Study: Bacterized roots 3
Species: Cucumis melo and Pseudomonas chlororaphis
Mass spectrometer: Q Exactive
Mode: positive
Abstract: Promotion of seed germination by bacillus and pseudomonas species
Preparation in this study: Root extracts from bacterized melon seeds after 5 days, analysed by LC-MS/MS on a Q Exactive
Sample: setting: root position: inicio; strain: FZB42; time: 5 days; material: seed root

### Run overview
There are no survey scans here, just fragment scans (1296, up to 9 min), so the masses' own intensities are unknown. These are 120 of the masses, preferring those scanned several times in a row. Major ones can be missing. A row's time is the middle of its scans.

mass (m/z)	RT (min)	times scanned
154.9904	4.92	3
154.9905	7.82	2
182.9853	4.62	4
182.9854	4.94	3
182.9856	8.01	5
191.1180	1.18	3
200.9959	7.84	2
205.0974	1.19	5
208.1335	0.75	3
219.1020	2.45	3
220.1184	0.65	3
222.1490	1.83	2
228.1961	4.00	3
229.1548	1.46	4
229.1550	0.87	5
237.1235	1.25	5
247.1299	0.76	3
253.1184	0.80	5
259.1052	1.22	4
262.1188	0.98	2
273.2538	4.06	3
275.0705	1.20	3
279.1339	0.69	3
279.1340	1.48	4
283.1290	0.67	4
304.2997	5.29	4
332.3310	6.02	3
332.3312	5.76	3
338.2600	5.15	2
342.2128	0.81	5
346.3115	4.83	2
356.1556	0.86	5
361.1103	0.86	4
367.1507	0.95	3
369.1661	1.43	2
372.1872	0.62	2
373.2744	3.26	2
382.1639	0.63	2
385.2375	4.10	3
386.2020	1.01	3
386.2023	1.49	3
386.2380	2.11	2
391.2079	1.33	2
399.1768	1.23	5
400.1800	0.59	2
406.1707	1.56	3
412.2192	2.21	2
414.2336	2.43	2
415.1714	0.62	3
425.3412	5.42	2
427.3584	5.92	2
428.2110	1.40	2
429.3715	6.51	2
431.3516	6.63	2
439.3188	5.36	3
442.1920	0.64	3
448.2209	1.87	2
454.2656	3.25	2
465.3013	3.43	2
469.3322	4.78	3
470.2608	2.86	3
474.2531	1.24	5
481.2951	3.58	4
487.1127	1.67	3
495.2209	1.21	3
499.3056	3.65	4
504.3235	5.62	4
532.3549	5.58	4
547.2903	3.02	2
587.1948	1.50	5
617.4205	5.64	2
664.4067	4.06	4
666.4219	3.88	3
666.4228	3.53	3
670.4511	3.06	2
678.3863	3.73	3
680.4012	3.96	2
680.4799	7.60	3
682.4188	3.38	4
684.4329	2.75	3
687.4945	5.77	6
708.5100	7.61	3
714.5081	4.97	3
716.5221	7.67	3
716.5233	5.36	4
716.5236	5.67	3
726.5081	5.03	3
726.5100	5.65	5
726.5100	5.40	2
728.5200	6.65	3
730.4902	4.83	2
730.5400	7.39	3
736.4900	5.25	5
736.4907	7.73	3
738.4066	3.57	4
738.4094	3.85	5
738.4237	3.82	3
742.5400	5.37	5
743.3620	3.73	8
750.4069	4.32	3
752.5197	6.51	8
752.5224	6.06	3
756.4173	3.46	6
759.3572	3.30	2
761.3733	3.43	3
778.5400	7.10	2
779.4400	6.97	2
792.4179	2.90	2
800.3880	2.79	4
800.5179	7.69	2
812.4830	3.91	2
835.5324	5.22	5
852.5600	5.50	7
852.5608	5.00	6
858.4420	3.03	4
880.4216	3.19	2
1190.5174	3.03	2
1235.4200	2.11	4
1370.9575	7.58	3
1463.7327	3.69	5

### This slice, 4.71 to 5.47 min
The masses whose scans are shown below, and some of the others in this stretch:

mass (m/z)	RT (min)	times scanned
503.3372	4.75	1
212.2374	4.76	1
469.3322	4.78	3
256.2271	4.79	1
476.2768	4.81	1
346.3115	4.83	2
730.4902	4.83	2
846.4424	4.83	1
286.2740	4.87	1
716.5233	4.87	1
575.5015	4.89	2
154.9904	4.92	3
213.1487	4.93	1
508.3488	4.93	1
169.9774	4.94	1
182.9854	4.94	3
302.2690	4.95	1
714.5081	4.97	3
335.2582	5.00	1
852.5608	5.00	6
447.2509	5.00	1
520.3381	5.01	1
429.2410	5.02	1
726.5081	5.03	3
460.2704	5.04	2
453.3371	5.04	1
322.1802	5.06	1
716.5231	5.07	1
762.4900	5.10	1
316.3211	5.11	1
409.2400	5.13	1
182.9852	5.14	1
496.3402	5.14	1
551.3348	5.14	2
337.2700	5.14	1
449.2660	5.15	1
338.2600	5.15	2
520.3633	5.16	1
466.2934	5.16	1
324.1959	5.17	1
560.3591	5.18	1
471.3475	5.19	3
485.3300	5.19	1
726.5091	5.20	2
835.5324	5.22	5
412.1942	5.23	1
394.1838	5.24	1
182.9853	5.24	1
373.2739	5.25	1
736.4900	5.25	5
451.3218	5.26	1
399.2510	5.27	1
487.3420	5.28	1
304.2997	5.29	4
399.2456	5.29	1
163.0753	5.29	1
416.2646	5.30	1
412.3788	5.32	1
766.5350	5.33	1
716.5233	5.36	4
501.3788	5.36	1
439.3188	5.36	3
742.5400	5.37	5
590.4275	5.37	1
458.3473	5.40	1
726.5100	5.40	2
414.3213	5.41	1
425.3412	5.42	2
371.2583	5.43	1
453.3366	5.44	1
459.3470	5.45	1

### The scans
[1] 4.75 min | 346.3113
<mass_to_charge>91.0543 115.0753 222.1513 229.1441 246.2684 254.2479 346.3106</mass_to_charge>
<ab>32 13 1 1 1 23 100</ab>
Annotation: C23H40NO+; most likely C23H40NO as [M]+. No structure assigned. (p = 0.85). Class: Benzene and substituted derivatives.
Fragment ions:
91.0543 = C7H7+
254.2479 = C16H32NO+ loss of C7H8
346.3106 = C23H40NO+ (precursor)
Structure candidates for C23H40NO [M]+, most likely first:
CC(=O)CCCCCCCCCCCC[N+](C)(C)Cc1ccccc1 46%
benzyl-dimethyl-tetradecanoylazanium, CCCCCCCCCCCCCC(=O)[N+](C)(C)Cc1ccccc1 4%
other 50%

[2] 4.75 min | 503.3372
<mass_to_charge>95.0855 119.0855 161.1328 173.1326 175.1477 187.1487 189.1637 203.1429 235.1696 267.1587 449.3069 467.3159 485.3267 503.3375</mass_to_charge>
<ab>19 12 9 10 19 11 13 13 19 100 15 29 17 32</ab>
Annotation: The ion is C30H47O6+. (p = 1.00).
Fragment ions:
95.0855 = C7H11+
119.0855 = C9H11+
161.1328 = C12H17+
173.1326 = C13H17+
175.1477 = C13H19+
187.1487 = C14H19+
189.1637 = C14H21+
203.1429 = C14H19O+
235.1696 = C15H23O2+
267.1587 = C15H23O4+
449.3069 = C30H41O3+ loss of 3 H2O
467.3159 = C30H43O4+ loss of 2 H2O
485.3267 = C30H45O5+ loss of H2O
503.3375 = C30H47O6+ (precursor)

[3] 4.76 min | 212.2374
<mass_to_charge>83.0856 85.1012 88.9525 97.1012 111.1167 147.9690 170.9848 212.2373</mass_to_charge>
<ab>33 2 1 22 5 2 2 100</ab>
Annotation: The ion is C14H30N+. (p = 1.00).
Fragment ions:
83.0856 = C6H11+ loss of C8H19N
85.1012 = C6H13+ loss of C8H17N
97.1012 = C7H13+ loss of C7H17N
111.1167 = C8H15+ loss of C6H15N
212.2373 = C14H30N+ (precursor)

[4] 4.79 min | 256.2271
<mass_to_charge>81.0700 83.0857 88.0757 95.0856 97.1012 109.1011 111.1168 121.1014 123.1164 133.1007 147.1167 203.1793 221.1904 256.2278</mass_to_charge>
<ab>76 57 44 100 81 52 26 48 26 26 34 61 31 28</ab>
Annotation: The ion is C15H30NO2+. (p = 0.99).
Fragment ions:
81.0700 = C6H9+ loss of C9H21NO2
83.0857 = C6H11+ loss of C9H19NO2
88.0757 = C4H10NO+ loss of C11H20O
95.0856 = C7H11+ loss of C8H19NO2
97.1012 = C7H13+ loss of C8H17NO2
109.1011 = C8H13+ loss of C7H17NO2
111.1168 = C8H15+ loss of C7H15NO2
121.1014 = C9H13+
123.1164 = C9H15+ loss of C6H15NO2
133.1007 = C10H13+
203.1793 = C15H23+ loss of 2 H2O + NH3
221.1904 = C15H25O+ loss of H2O + NH3
256.2278 = C15H30NO2+ (precursor)

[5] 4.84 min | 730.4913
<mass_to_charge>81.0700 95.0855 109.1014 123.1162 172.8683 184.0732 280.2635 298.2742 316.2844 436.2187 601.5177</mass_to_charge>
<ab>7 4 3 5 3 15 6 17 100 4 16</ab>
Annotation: Low-mass fragments fit 123.1162 C9H15+, 81.0700 C6H9+. Formula: undetermined. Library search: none.

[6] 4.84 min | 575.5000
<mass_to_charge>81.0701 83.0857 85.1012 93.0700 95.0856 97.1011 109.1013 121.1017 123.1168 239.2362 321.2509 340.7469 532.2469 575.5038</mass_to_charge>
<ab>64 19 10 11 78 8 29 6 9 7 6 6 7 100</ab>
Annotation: Low-mass fragments fit 123.1168 C9H15+, 121.1017 C9H13+, 109.1013 C8H13+, 97.1011 C7H13+, 95.0856 C7H11+, 93.0700 C7H9+, 85.1012 C6H13+, 83.0857 C6H11+, 81.0701 C6H9+. Formula candidates: C32H67N2O6+, score 0.48. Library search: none.

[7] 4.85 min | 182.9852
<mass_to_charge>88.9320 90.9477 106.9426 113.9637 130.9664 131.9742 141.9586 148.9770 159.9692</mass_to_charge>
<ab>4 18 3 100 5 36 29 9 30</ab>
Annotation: Reads as inorganic or metal-containing ion. (p = 0.80)

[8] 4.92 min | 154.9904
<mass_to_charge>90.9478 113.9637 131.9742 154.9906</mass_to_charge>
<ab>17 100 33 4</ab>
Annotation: Reads as inorganic or metal-containing ion. (p = 0.80)

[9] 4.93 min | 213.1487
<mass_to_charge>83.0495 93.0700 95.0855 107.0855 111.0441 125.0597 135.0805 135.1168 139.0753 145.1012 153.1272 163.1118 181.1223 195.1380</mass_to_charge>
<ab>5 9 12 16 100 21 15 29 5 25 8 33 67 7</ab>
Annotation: C12H21O3+; most likely C12H20O3 as [M+H]+. No structure assigned. (p = 0.95).
Fragment ions:
83.0495 = C5H7O+ loss of C7H14O2
93.0700 = C7H9+ loss of C5H12O3
95.0855 = C7H11+ loss of C5H10O3
107.0855 = C8H11+ loss of C4H10O3
111.0441 = C6H7O2+ loss of C6H14O
125.0597 = C7H9O2+ loss of C5H12O
135.0805 = C9H11O+
135.1168 = C10H15+ loss of C2H6O3
139.0753 = C8H11O2+ loss of C4H10O
145.1012 = C11H13+
153.1272 = C10H17O+ loss of C2H4O2
163.1118 = C11H15O+
181.1223 = C11H17O2+ loss of CH4O
195.1380 = C12H19O2+ loss of H2O

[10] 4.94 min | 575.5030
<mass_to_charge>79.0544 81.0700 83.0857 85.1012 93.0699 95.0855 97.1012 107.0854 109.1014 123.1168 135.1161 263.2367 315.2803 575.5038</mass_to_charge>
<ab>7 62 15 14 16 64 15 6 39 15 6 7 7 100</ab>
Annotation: Formula candidates: C37H67O4+, score 0.83. Under C37H67O4+: assigned ions: 263.2367 C18H31O+, 135.1161 C10H15+, 123.1168 C9H15+, 109.1014 C8H13+, 107.0854 C8H11+, 97.1012 C7H13+, 95.0855 C7H11+, 93.0699 C7H9+, 85.1012 C6H13+, 83.0857 C6H11+, 81.0700 C6H9+, 79.0544 C6H7+. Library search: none.

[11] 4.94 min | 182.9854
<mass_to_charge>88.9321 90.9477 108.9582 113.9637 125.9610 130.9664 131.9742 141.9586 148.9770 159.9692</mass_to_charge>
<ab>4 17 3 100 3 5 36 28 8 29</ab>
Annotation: Reads as inorganic or metal-containing ion. (p = 0.80)

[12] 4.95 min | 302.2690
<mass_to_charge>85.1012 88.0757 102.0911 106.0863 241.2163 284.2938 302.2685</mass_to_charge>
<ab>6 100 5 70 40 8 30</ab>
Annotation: C17H36NO3+; most likely C17H35NO3 as [M+H]+. No structure assigned. (p = 1.00). Class: Fatty Acyls.
Fragment ions:
85.1012 = C6H13+
88.0757 = C4H10NO+
102.0911 = C5H12NO+
106.0863 = C4H12NO2+ loss of C13H24O
241.2163 = C15H29O2+ loss of C2H7NO
302.2685 = C17H36NO3+ (precursor)
Structure candidates for C17H35NO3 [M+H]+, most likely first:
N,N-bis(2-hydroxyethyl)tridecanamide, CCCCCCCCCCCCC(=O)N(CCO)CCO 48%
2-(2-hydroxyethylamino)ethyl tridecanoate, CCCCCCCCCCCCC(=O)OCCNCCO 6%
other 46%

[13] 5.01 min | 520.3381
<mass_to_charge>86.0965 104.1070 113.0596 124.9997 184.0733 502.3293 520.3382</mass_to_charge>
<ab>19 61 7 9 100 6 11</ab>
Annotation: LPC 18:2, C26H50NO7P, [M+H]+; lysophosphatidylcholine by its class-specific fragments.
Fragment ions:
86.0965 = C5H12N+
104.1070 = C5H14NO+
113.0596 = C6H9O2+
124.9997 = C2H6O4P+
184.0733 = C5H15NO4P+
502.3293 = C26H49NO6P+ loss of H2O
520.3382 = C26H51NO7P+ (precursor)

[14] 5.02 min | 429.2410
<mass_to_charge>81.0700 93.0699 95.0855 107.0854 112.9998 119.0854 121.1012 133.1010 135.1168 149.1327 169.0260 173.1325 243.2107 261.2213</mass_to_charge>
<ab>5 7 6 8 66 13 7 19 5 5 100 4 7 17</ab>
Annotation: The ion is C22H38O6P+. Another ion of the same compound would help confirm this. (p = 0.94).
Fragment ions:
81.0700 = C6H9+
93.0699 = C7H9+
95.0855 = C7H11+
107.0854 = C8H11+
112.9998 = CH6O4P+
119.0854 = C9H11+
121.1012 = C9H13+
133.1010 = C10H13+
135.1168 = C10H15+
149.1327 = C11H17+
169.0260 = C4H10O5P+
173.1325 = C13H17+
243.2107 = C18H27+ loss of C4H11O6P
261.2213 = C18H29O+ loss of C4H9O5P

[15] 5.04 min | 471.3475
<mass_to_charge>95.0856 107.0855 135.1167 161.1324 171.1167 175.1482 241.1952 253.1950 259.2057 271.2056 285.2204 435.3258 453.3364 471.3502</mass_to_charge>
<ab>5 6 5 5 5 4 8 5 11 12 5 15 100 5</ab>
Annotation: The ion is C30H47O4+. (p = 1.00). Class: Prenol lipids.
Fragment ions:
95.0856 = C7H11+
107.0855 = C8H11+
135.1167 = C10H15+
161.1324 = C12H17+
171.1167 = C13H15+
175.1482 = C13H19+
241.1952 = C18H25+
253.1950 = C19H25+
259.2057 = C18H27O+
271.2056 = C19H27O+
285.2204 = C20H29O+ loss of C10H18O3
435.3258 = C30H43O2+ loss of 2 H2O
453.3364 = C30H45O3+ loss of H2O
471.3502 = C30H47O4+ (precursor)

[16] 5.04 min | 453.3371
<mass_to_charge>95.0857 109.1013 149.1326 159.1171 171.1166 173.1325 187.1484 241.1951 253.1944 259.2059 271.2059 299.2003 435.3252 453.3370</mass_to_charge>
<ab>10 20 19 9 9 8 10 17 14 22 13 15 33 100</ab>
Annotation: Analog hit: terpestacin | CC1=CCC2(C)C(=O)C(O)=C(C(C)CO)C2CC=C(C)C(O)CCC(C)=CCC1 | [M+H-H2O]+ | delta +68.0626 | +C5H8. That gives C30H45O3+. The scaffold is a hypothesis.
Fragment ions:
95.0857 = C7H11+
109.1013 = C8H13+
149.1326 = C11H17+
159.1171 = C12H15+
173.1325 = C13H17+
187.1484 = C14H19+
241.1951 = C18H25+
253.1944 = C19H25+
271.2059 = C19H27O+ loss of C11H18O2
299.2003 = C20H27O2+ loss of C10H18O
435.3252 = C30H43O2+ loss of H2O
453.3370 = C30H45O3+ (precursor)

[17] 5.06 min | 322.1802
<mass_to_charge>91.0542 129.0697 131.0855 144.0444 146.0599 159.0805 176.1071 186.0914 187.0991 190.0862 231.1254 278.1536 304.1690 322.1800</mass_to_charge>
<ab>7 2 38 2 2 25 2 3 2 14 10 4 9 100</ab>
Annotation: C21H24NO2+; most likely C21H23NO2 as [M+H]+. No structure assigned. (p = 1.00).
Fragment ions:
91.0542 = C7H7+
129.0697 = C10H9+ loss of C11H15NO2
131.0855 = C10H11+ loss of C11H13NO2
144.0444 = C9H6NO+ loss of C12H18O
146.0599 = C9H8NO+ loss of C12H16O
159.0805 = C11H11O+ loss of C10H13NO
176.1071 = C11H14NO+ loss of C10H10O
186.0914 = C12H12NO+ loss of C9H12O
190.0862 = C11H12NO2+ loss of C10H12
231.1254 = C14H17NO2+•
278.1536 = C19H20NO+ loss of C2H4O
304.1690 = C21H22NO+ loss of H2O
322.1800 = C21H24NO2+ (precursor)

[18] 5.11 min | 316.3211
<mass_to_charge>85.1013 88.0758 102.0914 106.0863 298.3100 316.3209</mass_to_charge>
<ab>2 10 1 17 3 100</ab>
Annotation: The ion is C19H42NO2+. (p = 1.00).
Fragment ions:
85.1013 = C6H13+
298.3100 = C19H40NO+ loss of H2O
316.3209 = C19H42NO2+ (precursor)

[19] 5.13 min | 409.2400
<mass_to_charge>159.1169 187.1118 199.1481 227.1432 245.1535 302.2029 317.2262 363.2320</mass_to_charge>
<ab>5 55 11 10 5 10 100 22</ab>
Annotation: The ion is C26H33O4+. (p = 0.98). Class: Indanes.
Fragment ions:
159.1169 = C12H15+
187.1118 = C13H15O+
199.1481 = C15H19+
227.1432 = C16H19O+ loss of C10H14O3
245.1535 = C16H21O2+ loss of C10H12O2
317.2262 = C24H29+ loss of C2H4O4
363.2320 = C25H31O2+ loss of CH2O2

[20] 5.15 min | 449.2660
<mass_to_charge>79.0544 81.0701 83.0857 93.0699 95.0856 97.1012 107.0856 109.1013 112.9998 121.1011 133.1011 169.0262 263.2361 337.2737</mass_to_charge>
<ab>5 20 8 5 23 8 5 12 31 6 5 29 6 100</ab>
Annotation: C22H42O7P+; most likely C22H41O7P as [M+H]+. No structure assigned. (p = 0.97). Class: Glycerophospholipids.
Fragment ions:
79.0544 = C6H7+
81.0701 = C6H9+
83.0857 = C6H11+
93.0699 = C7H9+
95.0856 = C7H11+
97.1012 = C7H13+
107.0856 = C8H11+
109.1013 = C8H13+
112.9998 = CH6O4P+
121.1011 = C9H13+
133.1011 = C10H13+
169.0262 = C4H10O5P+
263.2361 = C18H31O+ loss of C4H11O6P
337.2737 = C21H37O3+ loss of CH5O4P
Structure candidates for C22H41O7P [M+H]+, most likely first:
CCCCCC=CCC=CCCCCCCCC(=O)OCC(O)COP(=O)(O)OC 44%
CCCCCC=CCC=CCCCCCCCC(=O)OC(CO)COP(=O)(O)OC (in silico) 5%
other 51%

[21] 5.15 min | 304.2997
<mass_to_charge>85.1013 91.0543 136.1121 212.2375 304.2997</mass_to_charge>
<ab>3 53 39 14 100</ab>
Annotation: C21H38N+; most likely C21H38N as [M]+. No structure assigned. (p = 0.90). Class: Benzene and substituted derivatives.
Fragment ions:
85.1013 = C6H13+
91.0543 = C7H7+
136.1121 = C9H14N+ loss of C12H24
212.2375 = C14H30N+ loss of C7H8
304.2997 = C21H38N+ (precursor)

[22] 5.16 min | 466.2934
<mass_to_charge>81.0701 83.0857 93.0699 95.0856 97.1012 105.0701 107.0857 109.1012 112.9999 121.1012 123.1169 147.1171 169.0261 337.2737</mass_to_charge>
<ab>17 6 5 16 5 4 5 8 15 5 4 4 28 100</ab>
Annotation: Appears at about the same time as scan 20, and together they fit one molecule, C22H41O7P, as [M+H]+ there and [M+NH4]+ here. Tentatively CCCCCC=CCC=CCCCCCCCC(=O)OCC(O)COP(=O)(O)OC or a related isomer (C22H41O7P, [M+NH4]+). (p = 0.52). Class: Glycerophospholipids.
Fragment ions:
81.0701 = C6H9+
83.0857 = C6H11+
93.0699 = C7H9+
95.0856 = C7H11+
97.1012 = C7H13+
107.0857 = C8H11+
109.1012 = C8H13+
112.9999 = CH6O4P+
121.1012 = C9H13+
169.0261 = C4H10O5P+
337.2737 = C21H37O3+

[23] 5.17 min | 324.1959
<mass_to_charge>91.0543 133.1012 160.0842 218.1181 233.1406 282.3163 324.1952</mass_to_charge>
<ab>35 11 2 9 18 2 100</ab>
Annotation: The ion is C21H26NO2+. (p = 1.00). Class: Oxazinanes.
Fragment ions:
91.0543 = C7H7+
133.1012 = C10H13+ loss of C11H13NO2
218.1181 = C13H16NO2+ loss of C8H10
233.1406 = C14H19NO2+•
324.1952 = C21H26NO2+ (precursor)

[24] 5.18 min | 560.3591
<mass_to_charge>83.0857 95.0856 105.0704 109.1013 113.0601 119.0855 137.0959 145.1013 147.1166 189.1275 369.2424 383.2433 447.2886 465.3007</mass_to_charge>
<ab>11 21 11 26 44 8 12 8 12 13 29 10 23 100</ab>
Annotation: C32H50NO7+; most likely C32H46O7 as [M+NH4]+. No structure assigned. (p = 0.99). Class: Steroids and steroid derivatives.
Fragment ions:
83.0857 = C6H11+
95.0856 = C7H11+
105.0704 = C8H9+
109.1013 = C8H13+
113.0601 = C6H9O2+
119.0855 = C9H11+
137.0959 = C9H13O+
145.1013 = C11H13+
147.1166 = C11H15+
189.1275 = C13H17O+
369.2424 = C24H33O3+ loss of C8H17NO4
383.2433 = C21H35O6+ loss of C11H15NO
447.2886 = C30H39O3+
465.3007 = C30H41O4+
Structure candidates for C32H46O7 [M+NH4]+, most likely first:
CC(=O)OC(C)(C)C=CC(=O)C(C)(O)C1C(O)CC2(C)C3CC=C4C(C=C(O)CC4(C)C)C3(C)C(=O)CC12C 18%
16-deoxycucurbitacin B, CC(=O)OC(C)(C)C=CC(=O)C(C)(O)C1CCC2(C)C3CC=C4C(CC(O)C(=O)C4(C)C)C3(C)C(=O)CC12C 5%
other 77%

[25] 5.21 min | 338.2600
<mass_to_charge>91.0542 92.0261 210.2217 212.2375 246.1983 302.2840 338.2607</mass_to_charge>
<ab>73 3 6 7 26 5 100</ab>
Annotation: The ion is C21H37ClN+. (p = 1.00). Class: Benzene and substituted derivatives.
Fragment ions:
91.0542 = C7H7+
92.0261 = C3H7ClN+
210.2217 = C14H28N+ loss of C7H9Cl
212.2375 = C14H30N+ loss of C7H7Cl
246.1983 = C14H29ClN+ loss of C7H8
302.2840 = C21H36N+ loss of HCl
338.2607 = C21H37ClN+ (precursor)

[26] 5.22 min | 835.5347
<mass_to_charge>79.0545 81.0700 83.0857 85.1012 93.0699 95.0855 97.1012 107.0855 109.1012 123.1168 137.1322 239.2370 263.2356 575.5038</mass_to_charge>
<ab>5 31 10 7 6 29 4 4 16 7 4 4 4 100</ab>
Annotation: C43H80O13P+; most likely C43H79O13P as [M+H]+. No structure assigned. (p = 0.99). Class: Glycerophospholipids.
Fragment ions:
79.0545 = C6H7+
81.0700 = C6H9+
83.0857 = C6H11+
85.1012 = C6H13+
93.0699 = C7H9+
95.0855 = C7H11+
97.1012 = C7H13+
107.0855 = C8H11+
109.1012 = C8H13+
123.1168 = C9H15+
239.2370 = C16H31O+
575.5038 = C37H67O4+

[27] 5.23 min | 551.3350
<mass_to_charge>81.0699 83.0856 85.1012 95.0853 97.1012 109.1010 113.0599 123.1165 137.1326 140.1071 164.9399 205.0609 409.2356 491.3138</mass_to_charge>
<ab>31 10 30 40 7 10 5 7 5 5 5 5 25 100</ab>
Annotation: C32H48NaO6+; most likely C32H48O6 as [M+Na]+. No structure assigned. (p = 0.93).
Fragment ions:
81.0699 = C6H9+
83.0856 = C6H11+
85.1012 = C6H13+
95.0853 = C7H11+
97.1012 = C7H13+
109.1010 = C8H13+
113.0599 = C6H9O2+
123.1165 = C9H15+
137.1326 = C10H17+
491.3138 = C30H44NaO4+ loss of C2H4O2

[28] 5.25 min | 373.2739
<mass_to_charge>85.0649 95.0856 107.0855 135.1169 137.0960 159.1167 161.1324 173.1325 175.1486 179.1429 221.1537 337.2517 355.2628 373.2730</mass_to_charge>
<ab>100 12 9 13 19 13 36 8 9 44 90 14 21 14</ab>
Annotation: The ion is C24H37O3+. (p = 0.99). Class: Steroids and steroid derivatives.
Fragment ions:
85.0649 = C5H9O+
95.0856 = C7H11+
107.0855 = C8H11+
135.1169 = C10H15+
137.0960 = C9H13O+
159.1167 = C12H15+
161.1324 = C12H17+
173.1325 = C13H17+
175.1486 = C13H19+ loss of C11H18O3
179.1429 = C12H19O+ loss of C12H18O2
221.1537 = C14H21O2+ loss of C10H16O
337.2517 = C24H33O+ loss of 2 H2O
355.2628 = C24H35O2+ loss of H2O
373.2730 = C24H37O3+ (precursor)

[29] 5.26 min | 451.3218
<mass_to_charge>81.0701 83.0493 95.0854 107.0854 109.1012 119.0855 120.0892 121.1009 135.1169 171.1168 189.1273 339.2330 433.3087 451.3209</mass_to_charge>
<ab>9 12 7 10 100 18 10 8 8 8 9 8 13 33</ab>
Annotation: Level 4: C30H43O3+.
Fragment ions:
81.0701 = C6H9+
83.0493 = C5H7O+
95.0854 = C7H11+
107.0854 = C8H11+
109.1012 = C8H13+
119.0855 = C9H11+
121.1009 = C9H13+
135.1169 = C10H15+
171.1168 = C13H15+
189.1273 = C13H17O+
339.2330 = C23H31O2+ loss of C7H12O
433.3087 = C30H41O2+ loss of H2O
451.3209 = C30H43O3+ (precursor)

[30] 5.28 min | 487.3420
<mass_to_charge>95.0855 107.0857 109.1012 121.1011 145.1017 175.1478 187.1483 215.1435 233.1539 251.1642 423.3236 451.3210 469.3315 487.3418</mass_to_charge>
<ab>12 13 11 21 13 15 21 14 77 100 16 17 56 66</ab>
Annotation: Level 3: related to the [M+H]+ ion of a known compound, CC(=CCCC(CO)C1CCC2(C)C3=C(CCC12C)C1(C)CCC(=O)C(C)(C)C1CC3)C(=O)O, with +O (+15.9949 Da). Ion C30H47O5+, neutral C30H46O5. Suggests an extra oxygen (hydroxylated or oxidized form). The formula is firmer than the structure.
Fragment ions:
95.0855 = C7H11+
107.0857 = C8H11+
109.1012 = C8H13+
121.1011 = C9H13+
145.1017 = C11H13+
175.1478 = C13H19+
187.1483 = C14H19+
215.1435 = C15H19O+
233.1539 = C15H21O2+
251.1642 = C15H23O3+
451.3210 = C30H43O3+ loss of 2 H2O
469.3315 = C30H45O4+ loss of H2O
487.3418 = C30H47O5+ (precursor)

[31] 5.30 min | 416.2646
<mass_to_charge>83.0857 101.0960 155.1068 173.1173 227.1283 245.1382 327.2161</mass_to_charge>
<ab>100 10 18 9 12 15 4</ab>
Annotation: C21H38NO7+; most likely C21H34O7 as [M+NH4]+. No structure assigned. (p = 0.73).
Fragment ions:
83.0857 = C6H11+
101.0960 = C6H13O+
155.1068 = C9H15O2+
173.1173 = C9H17O3+
227.1283 = C12H19O4+ loss of C9H19NO3
245.1382 = C12H21O5+ loss of C9H17NO2

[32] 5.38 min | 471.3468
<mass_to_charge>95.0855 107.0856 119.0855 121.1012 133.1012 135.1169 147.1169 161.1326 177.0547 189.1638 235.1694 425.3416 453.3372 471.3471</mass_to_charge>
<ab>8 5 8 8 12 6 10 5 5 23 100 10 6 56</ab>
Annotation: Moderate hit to enoxolone, CC1(C(=O)O)CCC2(C)CCC3(C)C(=CC(=O)C4C5(C)CCC(O)C(C)(C)C5CCC43C)C2C1; C30H46O4 as [M+H]+. The formula is firmer than the structure. Could also be CC1(C(=O)O)CCC2(C)CCC3(C)C(=C2C1)CC(=O)C1C2(C)CCC(O)C(C)(C)C2CCC13C. Belongs to Lipids and lipid-like molecules > Prenol lipids.
Fragment ions:
95.0855 = C7H11+
107.0856 = C8H11+
119.0855 = C9H11+
121.1012 = C9H13+
133.1012 = C10H13+
135.1169 = C10H15+
147.1169 = C11H15+
161.1326 = C12H17+
189.1638 = C14H21+
235.1694 = C15H23O2+
425.3416 = C29H45O2+ loss of CH2O2
453.3372 = C30H45O3+ loss of H2O
471.3471 = C30H47O4+ (precursor)

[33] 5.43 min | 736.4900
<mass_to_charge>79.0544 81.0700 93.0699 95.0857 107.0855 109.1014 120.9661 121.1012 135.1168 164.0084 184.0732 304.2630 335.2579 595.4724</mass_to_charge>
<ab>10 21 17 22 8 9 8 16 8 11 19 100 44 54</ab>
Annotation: The ion is C41H71NO8P+. (p = 0.96). Class: Glycerophospholipids.
Fragment ions:
79.0544 = C6H7+
81.0700 = C6H9+
93.0699 = C7H9+
95.0857 = C7H11+
107.0855 = C8H11+
109.1014 = C8H13+
121.1012 = C9H13+
135.1168 = C10H15+
184.0732 = C5H15NO4P+
304.2630 = C20H34NO+
335.2579 = C21H35O3+
595.4724 = C39H63O4+ loss of C2H8NO4P

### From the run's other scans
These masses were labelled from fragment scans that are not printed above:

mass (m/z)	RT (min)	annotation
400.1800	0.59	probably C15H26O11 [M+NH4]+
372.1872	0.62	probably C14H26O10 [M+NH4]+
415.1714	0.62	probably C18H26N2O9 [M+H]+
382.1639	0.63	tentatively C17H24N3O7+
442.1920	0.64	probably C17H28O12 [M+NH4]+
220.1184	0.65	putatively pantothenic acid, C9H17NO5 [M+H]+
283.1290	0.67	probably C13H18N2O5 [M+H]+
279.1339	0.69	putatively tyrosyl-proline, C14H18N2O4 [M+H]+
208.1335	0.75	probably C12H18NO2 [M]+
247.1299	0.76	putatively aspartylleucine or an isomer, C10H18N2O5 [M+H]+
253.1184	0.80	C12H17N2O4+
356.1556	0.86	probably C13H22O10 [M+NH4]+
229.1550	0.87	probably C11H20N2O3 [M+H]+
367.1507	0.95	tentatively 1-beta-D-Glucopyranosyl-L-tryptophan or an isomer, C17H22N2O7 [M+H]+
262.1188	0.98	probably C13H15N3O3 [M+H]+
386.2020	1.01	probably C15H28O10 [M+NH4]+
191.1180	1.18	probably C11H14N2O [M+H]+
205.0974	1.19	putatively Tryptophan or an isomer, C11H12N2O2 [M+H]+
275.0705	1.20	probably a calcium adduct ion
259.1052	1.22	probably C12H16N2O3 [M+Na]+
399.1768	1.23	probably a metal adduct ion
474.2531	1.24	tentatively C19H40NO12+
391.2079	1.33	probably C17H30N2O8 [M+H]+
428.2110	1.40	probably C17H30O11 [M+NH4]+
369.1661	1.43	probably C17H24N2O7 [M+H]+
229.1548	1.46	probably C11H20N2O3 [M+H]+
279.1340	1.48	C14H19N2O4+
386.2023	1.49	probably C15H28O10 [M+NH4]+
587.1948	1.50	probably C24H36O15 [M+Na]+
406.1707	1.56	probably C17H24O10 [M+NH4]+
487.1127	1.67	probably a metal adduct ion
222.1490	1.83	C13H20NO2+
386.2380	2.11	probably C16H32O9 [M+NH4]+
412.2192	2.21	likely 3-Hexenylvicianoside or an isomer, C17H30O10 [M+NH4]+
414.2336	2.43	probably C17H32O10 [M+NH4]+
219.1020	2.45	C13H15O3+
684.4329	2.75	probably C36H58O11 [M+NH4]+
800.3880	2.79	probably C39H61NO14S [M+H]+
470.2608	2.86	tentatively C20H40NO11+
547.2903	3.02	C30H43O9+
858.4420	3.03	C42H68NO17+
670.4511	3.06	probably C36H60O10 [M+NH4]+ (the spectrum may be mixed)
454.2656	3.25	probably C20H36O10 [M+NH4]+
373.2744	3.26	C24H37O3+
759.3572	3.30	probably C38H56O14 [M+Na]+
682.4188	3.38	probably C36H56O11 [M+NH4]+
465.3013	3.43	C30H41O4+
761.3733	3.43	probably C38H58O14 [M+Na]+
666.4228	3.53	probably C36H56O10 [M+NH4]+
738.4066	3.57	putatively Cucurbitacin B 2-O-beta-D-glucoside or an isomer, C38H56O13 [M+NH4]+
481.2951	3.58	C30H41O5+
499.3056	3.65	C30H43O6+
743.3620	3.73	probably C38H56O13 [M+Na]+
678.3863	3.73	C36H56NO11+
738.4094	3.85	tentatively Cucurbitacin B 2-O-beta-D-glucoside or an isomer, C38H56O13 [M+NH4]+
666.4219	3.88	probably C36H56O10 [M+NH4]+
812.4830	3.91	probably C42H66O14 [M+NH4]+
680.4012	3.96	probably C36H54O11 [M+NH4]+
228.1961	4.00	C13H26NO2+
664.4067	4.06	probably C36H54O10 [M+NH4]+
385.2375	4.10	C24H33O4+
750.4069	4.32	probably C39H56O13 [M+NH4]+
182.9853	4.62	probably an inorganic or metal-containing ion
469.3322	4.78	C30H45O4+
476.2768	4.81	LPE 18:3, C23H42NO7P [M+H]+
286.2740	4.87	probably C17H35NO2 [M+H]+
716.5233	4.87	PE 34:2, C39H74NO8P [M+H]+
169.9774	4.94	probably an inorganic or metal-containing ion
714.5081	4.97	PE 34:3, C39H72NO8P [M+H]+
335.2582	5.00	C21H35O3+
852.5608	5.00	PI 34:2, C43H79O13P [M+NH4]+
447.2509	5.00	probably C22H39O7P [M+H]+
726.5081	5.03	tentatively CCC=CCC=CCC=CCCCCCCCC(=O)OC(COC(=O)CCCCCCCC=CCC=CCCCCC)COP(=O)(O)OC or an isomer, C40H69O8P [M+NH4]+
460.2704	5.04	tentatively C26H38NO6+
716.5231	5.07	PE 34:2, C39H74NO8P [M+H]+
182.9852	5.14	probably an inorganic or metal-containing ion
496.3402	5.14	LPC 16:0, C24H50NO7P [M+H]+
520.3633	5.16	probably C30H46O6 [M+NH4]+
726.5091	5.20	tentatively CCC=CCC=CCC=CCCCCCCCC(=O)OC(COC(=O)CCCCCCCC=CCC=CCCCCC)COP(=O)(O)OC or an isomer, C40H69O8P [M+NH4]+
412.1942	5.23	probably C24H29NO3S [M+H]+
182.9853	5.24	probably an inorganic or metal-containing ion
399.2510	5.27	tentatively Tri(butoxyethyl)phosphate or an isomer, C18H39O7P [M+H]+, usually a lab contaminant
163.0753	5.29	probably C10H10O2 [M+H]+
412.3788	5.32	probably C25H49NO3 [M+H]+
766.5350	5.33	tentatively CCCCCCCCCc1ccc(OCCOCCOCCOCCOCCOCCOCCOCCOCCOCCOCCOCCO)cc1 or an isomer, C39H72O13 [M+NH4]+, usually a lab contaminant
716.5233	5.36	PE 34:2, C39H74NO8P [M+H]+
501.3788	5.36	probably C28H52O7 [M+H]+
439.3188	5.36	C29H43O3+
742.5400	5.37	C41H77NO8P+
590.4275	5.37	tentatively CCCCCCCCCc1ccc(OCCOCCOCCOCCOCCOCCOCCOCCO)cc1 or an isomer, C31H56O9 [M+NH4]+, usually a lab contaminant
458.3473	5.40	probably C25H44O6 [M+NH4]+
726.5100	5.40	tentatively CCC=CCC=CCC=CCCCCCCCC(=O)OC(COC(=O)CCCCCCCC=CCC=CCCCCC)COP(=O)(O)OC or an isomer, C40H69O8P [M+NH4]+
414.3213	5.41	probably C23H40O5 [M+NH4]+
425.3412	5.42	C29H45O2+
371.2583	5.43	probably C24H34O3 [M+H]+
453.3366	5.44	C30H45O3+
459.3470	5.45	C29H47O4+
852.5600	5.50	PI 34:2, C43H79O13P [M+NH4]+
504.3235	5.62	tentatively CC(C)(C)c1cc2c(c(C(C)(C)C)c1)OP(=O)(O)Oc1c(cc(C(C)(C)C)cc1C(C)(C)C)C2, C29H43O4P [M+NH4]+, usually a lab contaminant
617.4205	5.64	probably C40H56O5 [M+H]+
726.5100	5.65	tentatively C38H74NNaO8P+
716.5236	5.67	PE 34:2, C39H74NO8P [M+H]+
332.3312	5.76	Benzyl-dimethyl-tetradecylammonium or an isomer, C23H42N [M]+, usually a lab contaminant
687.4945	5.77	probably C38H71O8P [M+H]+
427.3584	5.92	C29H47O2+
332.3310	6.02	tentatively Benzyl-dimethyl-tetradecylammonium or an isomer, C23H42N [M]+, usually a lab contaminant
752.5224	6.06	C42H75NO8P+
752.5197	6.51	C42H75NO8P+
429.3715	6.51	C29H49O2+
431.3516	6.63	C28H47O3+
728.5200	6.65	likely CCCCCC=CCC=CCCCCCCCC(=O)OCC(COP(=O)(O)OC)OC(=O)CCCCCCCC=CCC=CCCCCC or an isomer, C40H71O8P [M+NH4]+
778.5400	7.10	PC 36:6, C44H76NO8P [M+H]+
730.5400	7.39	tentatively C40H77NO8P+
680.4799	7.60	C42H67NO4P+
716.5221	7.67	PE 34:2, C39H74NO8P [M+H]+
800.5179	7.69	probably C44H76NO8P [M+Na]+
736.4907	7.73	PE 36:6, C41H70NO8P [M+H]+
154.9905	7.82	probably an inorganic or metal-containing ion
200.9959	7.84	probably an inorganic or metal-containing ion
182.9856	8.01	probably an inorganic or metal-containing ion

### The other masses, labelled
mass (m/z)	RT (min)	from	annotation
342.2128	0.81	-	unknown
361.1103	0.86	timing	probably [M+Na]+ of the molecule that gives 356.1556 (C13H22O10)
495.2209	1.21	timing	probably [2M+Na]+ of the molecule that gives 259.1052 (C12H16N2O3)
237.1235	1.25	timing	probably [M+H]+ of the molecule that gives 259.1052 (C12H16N2O3)
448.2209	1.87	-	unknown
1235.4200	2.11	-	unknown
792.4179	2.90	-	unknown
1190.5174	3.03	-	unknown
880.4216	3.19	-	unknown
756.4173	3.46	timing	probably [M+NH4]+ of the molecule that gives 761.3733 (C38H58O14)
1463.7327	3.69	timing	probably [2M+Na]+ of the molecule that gives 743.3620 (C38H56O13)
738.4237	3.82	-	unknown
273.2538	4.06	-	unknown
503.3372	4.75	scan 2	C30H47O6+
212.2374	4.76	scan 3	C14H30N+
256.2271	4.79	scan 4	C15H30NO2+
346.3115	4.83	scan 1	probably C23H40NO [M]+
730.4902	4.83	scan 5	unknown
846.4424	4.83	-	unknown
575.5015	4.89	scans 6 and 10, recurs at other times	unknown (perhaps background, or a peak's tail)
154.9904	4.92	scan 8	probably an inorganic or metal-containing ion
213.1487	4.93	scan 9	probably C12H20O3 [M+H]+
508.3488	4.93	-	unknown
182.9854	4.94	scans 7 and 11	probably an inorganic or metal-containing ion
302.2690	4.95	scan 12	probably C17H35NO3 [M+H]+
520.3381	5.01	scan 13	LPC 18:2, C26H50NO7P [M+H]+
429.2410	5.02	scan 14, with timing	probably [M+H-H2O]+ of the molecule that gives 447.2509 (C22H39O7P)
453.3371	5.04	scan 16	C30H45O3+
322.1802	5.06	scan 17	probably C21H23NO2 [M+H]+
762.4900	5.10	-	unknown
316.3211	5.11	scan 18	C19H42NO2+
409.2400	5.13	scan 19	C26H33O4+
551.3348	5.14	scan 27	probably C32H48O6 [M+Na]+
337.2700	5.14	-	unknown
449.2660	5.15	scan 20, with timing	probably [M+H]+ of the molecule that gives 466.2934 (tentatively CCCCCC=CCC=CCCCCCCCC(=O)OCC(O)COP(=O)(O)OC or an isomer)
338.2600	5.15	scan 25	C21H37ClN+
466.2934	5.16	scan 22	tentatively CCCCCC=CCC=CCCCCCCCC(=O)OCC(O)COP(=O)(O)OC or an isomer, C22H41O7P [M+NH4]+
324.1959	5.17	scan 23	C21H26NO2+
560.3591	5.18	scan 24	probably C32H46O7 [M+NH4]+
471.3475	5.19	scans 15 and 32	tentatively enoxolone or an isomer, C30H46O4 [M+H]+
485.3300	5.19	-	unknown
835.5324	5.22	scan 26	probably C43H79O13P [M+H]+
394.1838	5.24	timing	probably [M+H-H2O]+ of the molecule that gives 412.1942 (C24H29NO3S)
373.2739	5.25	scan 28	C24H37O3+
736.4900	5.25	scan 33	C41H71NO8P+
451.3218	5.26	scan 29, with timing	probably [M+H-2H2O]+ of the molecule that gives 487.3420 (C30H46O5)
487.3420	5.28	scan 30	probably C30H46O5 [M+H]+
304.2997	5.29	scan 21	probably C21H38N [M]+
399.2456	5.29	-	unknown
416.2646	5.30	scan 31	probably C21H34O7 [M+NH4]+
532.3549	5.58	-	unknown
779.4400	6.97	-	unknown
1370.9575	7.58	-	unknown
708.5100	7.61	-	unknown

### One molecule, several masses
- At 0.86 min, 2 masses probably come from one molecule, C13H22O10: 356.1556 [M+NH4]+ and 361.1103 [M+Na]+.
- At 1.22 min, 3 masses probably come from one molecule, C12H16N2O3: 259.1052 [M+Na]+, 237.1235 [M+H]+ and 495.2209 [2M+Na]+.
- At 3.43 min, 2 masses probably come from one molecule, C38H58O14: 761.3733 [M+Na]+ and 756.4173 [M+NH4]+.
- At 3.73 min, 2 masses probably come from one molecule, C38H56O13: 743.3620 [M+Na]+ and 1463.7327 [2M+Na]+.
- At 5.00 min, 2 masses probably come from one molecule, C22H39O7P: 447.2509 [M+H]+ and 429.2410 [M+H-H2O]+.
- At 5.16 min, 2 masses probably come from one molecule, tentatively CCCCCC=CCC=CCCCCCCCC(=O)OCC(O)COP(=O)(O)OC or an isomer (C22H41O7P): 466.2934 [M+NH4]+ and 449.2660 [M+H]+.
- At 5.23 min, 2 masses probably come from one molecule, C24H29NO3S: 412.1942 [M+H]+ and 394.1838 [M+H-H2O]+.
- At 5.28 min, 2 masses probably come from one molecule, C30H46O5: 487.3420 [M+H]+ and 451.3218 [M+H-2H2O]+.